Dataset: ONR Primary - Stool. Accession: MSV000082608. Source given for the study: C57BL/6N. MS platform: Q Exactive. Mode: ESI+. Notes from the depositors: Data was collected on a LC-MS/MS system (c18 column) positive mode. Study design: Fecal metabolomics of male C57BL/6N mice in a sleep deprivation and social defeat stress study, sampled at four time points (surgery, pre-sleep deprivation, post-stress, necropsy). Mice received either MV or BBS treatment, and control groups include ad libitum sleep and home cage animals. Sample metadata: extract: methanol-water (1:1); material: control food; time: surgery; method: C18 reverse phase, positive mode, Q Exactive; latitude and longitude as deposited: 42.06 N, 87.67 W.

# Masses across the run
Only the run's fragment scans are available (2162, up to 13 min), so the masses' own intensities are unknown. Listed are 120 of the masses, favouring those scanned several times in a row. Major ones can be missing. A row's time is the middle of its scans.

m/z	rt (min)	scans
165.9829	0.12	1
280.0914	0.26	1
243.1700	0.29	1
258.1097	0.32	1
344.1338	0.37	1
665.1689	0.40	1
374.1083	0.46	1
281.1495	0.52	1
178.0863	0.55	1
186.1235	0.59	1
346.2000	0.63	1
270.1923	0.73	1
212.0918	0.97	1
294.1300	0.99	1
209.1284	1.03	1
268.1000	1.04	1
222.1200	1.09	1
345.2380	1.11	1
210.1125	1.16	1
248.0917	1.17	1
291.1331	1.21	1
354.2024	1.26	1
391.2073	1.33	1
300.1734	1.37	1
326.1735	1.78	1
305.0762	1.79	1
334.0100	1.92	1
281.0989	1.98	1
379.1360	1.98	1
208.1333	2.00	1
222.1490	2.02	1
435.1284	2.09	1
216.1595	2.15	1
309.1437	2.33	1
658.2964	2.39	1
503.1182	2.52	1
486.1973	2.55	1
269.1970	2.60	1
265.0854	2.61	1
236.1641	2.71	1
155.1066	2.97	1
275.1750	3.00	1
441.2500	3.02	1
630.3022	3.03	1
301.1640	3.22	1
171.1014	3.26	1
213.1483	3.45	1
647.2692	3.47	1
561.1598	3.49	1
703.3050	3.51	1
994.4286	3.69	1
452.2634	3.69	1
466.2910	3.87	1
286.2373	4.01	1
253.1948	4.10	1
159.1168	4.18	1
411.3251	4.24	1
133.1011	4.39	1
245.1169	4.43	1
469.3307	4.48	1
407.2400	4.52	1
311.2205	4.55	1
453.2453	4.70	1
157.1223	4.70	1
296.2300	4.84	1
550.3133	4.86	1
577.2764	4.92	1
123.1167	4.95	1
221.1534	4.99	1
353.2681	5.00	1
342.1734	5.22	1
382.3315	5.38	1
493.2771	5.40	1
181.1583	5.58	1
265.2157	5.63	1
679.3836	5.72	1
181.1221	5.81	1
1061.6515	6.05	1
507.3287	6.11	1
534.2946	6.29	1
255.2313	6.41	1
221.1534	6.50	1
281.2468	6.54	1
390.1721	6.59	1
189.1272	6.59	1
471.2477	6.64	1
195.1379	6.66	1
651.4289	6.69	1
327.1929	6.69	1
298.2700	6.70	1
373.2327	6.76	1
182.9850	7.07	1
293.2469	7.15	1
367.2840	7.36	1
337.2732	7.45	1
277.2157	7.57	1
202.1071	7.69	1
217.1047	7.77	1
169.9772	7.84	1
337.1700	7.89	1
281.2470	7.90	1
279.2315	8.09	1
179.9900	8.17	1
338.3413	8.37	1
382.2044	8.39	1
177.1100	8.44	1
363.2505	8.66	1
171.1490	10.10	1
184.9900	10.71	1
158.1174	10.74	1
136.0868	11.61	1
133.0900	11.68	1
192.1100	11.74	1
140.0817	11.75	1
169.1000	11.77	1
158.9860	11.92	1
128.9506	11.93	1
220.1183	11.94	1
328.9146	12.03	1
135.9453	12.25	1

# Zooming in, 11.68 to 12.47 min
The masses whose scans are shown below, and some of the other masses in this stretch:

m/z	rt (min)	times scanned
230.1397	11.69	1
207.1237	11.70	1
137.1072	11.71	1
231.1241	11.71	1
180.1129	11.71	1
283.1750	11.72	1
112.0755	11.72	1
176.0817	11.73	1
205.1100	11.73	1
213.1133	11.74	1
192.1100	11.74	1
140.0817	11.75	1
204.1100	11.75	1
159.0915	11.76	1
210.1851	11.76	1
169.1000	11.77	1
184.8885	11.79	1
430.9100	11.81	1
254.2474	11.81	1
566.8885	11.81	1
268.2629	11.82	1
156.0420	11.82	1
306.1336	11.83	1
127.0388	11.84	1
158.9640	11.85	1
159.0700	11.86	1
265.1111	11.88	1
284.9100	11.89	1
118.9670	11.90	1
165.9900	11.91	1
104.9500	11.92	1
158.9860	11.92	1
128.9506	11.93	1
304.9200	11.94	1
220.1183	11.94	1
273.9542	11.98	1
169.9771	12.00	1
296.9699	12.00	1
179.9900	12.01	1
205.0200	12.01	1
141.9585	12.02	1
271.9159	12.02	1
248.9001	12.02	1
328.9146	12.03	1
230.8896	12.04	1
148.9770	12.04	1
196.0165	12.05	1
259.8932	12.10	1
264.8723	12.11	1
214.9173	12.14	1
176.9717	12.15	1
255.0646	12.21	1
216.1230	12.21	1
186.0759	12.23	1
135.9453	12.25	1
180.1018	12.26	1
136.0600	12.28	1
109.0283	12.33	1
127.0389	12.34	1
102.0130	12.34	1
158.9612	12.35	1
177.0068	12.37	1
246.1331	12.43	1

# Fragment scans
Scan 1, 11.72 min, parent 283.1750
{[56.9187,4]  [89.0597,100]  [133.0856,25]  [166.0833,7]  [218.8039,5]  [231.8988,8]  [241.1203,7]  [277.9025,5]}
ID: Tentatively Hexaethylene glycol, OCCOCCOCCOCCOCCOCCO (C12H26O7, [M+H]+). Likely class: Organooxygen compounds.
Structure candidates for C12H26O7 [M+H]+, most likely first: Hexaethylene glycol, OCCOCCOCCOCCOCCOCCO 64%; other 36%
Peaks: 89.0597 = C4H9O2+; 133.0856 = C6H13O3+

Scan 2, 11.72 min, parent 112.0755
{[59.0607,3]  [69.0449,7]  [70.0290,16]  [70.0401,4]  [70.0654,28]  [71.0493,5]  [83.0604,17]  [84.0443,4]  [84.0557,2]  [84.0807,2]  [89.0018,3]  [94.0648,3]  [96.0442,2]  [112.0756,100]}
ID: C6H10NO+; most likely C6H9NO as [M+H]+. No structure assigned.
Peaks: 70.0290 = C3H4NO+; 70.0654 = C4H8N+; 71.0493 = C4H7O+; 84.0443 = C4H6NO+; 84.0807 = C5H10N+; 94.0648 = C6H8N+; 96.0442 = C5H6NO+; 112.0756 = C6H10NO+ (precursor)

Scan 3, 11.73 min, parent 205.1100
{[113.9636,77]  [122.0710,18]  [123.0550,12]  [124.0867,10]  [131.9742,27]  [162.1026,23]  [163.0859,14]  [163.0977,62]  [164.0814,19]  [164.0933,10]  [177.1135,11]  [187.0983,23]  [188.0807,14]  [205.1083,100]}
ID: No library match. No formula scored well. By mass alone: 163.0977 C8H11N4+, 162.1026 C9H12N3+, 124.0867 C6H10N3+, 123.0550 C6H7N2O+, 122.0710 C6H8N3+.

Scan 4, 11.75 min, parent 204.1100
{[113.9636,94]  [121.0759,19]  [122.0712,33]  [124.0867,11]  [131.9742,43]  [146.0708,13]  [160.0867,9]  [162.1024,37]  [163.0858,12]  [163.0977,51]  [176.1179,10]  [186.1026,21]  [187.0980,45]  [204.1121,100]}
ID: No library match. No formula scored well. By mass alone: 163.0977 C8H11N4+, 162.1024 C9H12N3+, 160.0867 C9H10N3+, 146.0708 C8H8N3+, 124.0867 C6H10N3+, 122.0712 C6H8N3+, 121.0759 C7H9N2+.

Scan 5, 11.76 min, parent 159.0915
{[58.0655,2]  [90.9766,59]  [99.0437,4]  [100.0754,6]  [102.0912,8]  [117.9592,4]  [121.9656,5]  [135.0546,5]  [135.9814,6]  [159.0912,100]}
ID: Likely inorganic or metal-containing ion.

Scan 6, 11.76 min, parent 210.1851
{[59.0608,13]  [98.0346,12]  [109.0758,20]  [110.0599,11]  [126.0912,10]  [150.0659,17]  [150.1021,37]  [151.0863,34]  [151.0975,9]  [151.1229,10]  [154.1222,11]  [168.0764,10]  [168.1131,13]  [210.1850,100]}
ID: Best ion formula, uncertain: C13H24NO+. The call may need more than this one scan.

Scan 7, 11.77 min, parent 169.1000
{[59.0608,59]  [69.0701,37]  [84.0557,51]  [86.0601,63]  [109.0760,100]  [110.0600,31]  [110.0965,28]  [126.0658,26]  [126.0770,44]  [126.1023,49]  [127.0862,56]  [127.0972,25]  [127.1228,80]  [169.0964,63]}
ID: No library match. No formula scored well. By mass alone: 69.0701 C5H9+.

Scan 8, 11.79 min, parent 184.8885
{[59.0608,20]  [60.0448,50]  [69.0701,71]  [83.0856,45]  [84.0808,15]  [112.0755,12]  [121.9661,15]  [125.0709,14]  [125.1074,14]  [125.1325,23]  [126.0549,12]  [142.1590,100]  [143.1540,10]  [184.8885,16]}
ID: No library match. No formula scored well.

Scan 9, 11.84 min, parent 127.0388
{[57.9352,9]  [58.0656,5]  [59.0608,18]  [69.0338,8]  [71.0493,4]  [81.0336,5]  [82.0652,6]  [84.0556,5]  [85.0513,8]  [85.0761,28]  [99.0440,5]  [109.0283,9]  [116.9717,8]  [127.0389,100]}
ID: Ion formula C6H7O3+; adduct and structure open.

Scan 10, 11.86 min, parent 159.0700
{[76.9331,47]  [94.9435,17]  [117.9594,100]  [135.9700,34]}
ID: Likely inorganic or metal-containing ion.

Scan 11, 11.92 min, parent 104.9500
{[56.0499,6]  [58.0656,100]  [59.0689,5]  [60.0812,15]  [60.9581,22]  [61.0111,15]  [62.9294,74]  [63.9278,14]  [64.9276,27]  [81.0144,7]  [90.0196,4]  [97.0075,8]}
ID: Likely inorganic or metal-containing ion.

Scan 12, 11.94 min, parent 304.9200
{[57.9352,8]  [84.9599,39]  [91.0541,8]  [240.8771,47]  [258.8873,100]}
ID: Likely inorganic or metal-containing ion.

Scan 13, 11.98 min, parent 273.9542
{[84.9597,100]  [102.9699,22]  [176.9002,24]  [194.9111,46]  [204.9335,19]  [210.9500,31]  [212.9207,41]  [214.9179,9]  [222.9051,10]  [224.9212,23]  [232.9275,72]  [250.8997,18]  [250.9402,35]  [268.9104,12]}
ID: Likely inorganic or metal-containing ion.

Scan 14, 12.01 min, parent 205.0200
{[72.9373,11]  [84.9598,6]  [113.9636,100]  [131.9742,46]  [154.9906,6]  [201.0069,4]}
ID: Likely inorganic or metal-containing ion.

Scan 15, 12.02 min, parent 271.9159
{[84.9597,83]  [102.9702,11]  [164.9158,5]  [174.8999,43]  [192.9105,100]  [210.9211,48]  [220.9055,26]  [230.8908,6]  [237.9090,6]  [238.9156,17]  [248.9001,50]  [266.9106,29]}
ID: Likely inorganic or metal-containing ion.

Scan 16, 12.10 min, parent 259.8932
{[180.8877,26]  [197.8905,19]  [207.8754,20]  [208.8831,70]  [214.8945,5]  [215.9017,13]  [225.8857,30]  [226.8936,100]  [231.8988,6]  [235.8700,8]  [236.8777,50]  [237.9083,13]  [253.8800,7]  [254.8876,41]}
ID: Likely inorganic or metal-containing ion.

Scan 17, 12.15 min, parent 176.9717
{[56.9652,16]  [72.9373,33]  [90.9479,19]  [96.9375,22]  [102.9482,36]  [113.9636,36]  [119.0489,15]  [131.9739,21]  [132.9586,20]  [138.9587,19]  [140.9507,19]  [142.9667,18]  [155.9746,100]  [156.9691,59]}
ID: Likely inorganic or metal-containing ion.

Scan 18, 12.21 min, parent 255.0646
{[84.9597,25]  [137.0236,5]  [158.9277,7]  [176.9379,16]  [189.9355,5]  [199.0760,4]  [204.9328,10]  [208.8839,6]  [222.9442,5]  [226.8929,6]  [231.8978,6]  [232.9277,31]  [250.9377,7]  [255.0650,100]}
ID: Likely inorganic or metal-containing ion.

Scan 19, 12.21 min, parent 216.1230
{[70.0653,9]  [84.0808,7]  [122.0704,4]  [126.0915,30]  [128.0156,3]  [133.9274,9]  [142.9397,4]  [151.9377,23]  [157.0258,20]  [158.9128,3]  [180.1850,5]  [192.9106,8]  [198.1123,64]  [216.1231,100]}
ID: Best ion formula, uncertain: C10H18NO4+.
Peaks: 70.0653 = C4H8N+; 84.0808 = C5H10N+; 126.0915 = C7H12NO+; 198.1123 = C10H16NO3+; 216.1231 = C10H18NO4+ (precursor)

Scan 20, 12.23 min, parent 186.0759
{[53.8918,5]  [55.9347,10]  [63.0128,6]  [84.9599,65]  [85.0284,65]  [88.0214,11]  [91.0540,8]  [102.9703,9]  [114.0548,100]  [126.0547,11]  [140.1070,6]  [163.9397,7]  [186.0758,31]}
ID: Best ion formula, uncertain: C8H12NO4+.
Peaks: 85.0284 = C4H5O2+; 91.0540 = C7H7+; 114.0548 = C5H8NO2+; 126.0547 = C6H8NO2+; 186.0758 = C8H12NO4+ (precursor)

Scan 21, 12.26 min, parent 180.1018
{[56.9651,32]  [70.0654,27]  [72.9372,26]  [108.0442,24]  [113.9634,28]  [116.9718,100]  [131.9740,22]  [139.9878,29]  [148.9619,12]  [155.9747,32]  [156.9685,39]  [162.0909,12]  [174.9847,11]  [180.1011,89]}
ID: Best ion formula, uncertain: C10H14NO2+. A better scan would help confirm this. Some main peaks are unassigned, so the spectrum may be mixed.

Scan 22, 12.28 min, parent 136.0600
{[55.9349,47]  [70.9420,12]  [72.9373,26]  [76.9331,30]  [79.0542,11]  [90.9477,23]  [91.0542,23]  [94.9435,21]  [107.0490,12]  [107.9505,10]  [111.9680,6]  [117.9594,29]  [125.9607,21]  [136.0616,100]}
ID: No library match. No formula scored well.

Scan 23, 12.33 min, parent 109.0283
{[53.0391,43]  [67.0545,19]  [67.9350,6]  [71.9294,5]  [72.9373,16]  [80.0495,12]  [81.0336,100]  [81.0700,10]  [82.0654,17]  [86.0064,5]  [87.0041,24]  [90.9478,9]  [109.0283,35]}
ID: Tentatively 5-Hydroxymethyl-2-furancarboxaldehyde, O=Cc1ccc(CO)o1 or a related isomer (C6H6O3, [M+H-H2O]+).
Structure candidates, most likely first: 5-Hydroxymethyl-2-furancarboxaldehyde, O=Cc1ccc(CO)o1 as [M+H-H2O]+ 27%; 1,4-benzoquinone, O=C1C=CC(=O)C=C1 as [M+H]+ 4%; other 69%
Peaks: 53.0391 = C4H5+; 81.0336 = C5H5O+; 109.0283 = C6H5O2+ (precursor)

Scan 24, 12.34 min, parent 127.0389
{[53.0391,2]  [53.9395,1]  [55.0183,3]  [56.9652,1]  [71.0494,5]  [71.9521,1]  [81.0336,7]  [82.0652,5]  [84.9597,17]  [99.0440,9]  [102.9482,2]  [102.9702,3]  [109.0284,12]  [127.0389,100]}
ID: Best ion formula, uncertain: C6H7O3+.
Peaks: 53.0391 = C4H5+; 55.0183 = C3H3O+; 71.0494 = C4H7O+; 81.0336 = C5H5O+; 99.0440 = C5H7O2+; 109.0284 = C6H5O2+; 127.0389 = C6H7O3+ (precursor)

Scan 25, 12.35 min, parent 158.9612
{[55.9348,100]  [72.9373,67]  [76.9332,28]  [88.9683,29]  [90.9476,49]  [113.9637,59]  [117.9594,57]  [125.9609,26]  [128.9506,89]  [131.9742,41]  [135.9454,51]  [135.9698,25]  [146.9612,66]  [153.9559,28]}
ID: Likely inorganic or metal-containing ion.

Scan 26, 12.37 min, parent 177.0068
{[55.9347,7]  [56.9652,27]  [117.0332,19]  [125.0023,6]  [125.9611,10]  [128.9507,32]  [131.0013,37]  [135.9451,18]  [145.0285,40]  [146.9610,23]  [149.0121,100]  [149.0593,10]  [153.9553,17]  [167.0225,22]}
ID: Reads as iron adduct ion (FeC2H9N4O2+).

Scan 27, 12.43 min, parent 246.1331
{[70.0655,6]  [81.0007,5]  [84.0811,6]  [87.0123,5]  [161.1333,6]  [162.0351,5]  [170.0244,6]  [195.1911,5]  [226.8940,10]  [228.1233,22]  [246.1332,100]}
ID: Best ion formula, uncertain: C11H20NO5+.

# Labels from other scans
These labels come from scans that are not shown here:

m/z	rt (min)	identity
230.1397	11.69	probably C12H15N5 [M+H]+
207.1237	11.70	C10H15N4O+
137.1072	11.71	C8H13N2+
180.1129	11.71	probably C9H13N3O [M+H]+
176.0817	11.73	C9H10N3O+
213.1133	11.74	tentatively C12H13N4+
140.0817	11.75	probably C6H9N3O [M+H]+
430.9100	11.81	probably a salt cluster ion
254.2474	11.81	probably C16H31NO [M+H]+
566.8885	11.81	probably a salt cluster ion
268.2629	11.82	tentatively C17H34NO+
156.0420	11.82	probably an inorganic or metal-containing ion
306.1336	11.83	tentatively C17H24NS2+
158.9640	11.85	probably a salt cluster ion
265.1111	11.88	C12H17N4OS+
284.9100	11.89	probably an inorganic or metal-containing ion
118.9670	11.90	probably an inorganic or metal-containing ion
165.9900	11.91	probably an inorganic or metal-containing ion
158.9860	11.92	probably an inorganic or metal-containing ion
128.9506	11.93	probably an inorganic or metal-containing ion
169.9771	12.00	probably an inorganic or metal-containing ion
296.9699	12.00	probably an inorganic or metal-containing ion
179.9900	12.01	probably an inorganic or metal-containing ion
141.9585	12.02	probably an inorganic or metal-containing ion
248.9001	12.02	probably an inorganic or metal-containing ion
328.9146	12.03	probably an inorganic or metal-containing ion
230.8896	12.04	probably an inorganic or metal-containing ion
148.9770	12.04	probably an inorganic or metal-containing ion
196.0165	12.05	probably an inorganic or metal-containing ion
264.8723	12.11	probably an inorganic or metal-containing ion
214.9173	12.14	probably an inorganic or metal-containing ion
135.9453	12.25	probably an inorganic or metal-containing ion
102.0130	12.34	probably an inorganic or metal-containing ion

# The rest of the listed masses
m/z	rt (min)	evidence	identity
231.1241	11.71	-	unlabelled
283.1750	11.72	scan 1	tentatively Hexaethylene glycol, C12H26O7 [M+H]+, usually a lab contaminant
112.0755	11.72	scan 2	probably C6H9NO [M+H]+
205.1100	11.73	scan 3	unlabelled
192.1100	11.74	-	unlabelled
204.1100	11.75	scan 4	unlabelled
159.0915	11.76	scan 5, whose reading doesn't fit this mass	unlabelled
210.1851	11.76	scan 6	tentatively C13H24NO+
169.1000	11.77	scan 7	unlabelled
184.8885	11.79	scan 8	unlabelled
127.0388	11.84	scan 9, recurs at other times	probably C6H7O3+ (perhaps background, or a peak's tail)
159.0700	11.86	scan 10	probably an inorganic or metal-containing ion
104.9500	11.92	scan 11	probably an inorganic or metal-containing ion
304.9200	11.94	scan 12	probably an inorganic or metal-containing ion
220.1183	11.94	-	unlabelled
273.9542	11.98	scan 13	probably an inorganic or metal-containing ion
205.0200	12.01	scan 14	probably an inorganic or metal-containing ion
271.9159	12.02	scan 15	probably an inorganic or metal-containing ion
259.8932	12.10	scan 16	probably an inorganic or metal-containing ion
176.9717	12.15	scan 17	probably an inorganic or metal-containing ion
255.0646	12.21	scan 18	probably an inorganic or metal-containing ion
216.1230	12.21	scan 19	tentatively C10H18NO4+
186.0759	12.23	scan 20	tentatively C8H12NO4+
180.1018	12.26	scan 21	tentatively C10H14NO2+ (the spectrum may be mixed)
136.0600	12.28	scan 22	unlabelled
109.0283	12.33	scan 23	tentatively 5-Hydroxymethyl-2-furancarboxaldehyde or an isomer, C6H6O3 [M+H-H2O]+
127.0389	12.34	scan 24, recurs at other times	tentatively C6H7O3+ (perhaps background, or a peak's tail)
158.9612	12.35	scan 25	probably an inorganic or metal-containing ion
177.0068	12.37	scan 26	probably an iron adduct ion
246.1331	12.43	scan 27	tentatively C11H20NO5+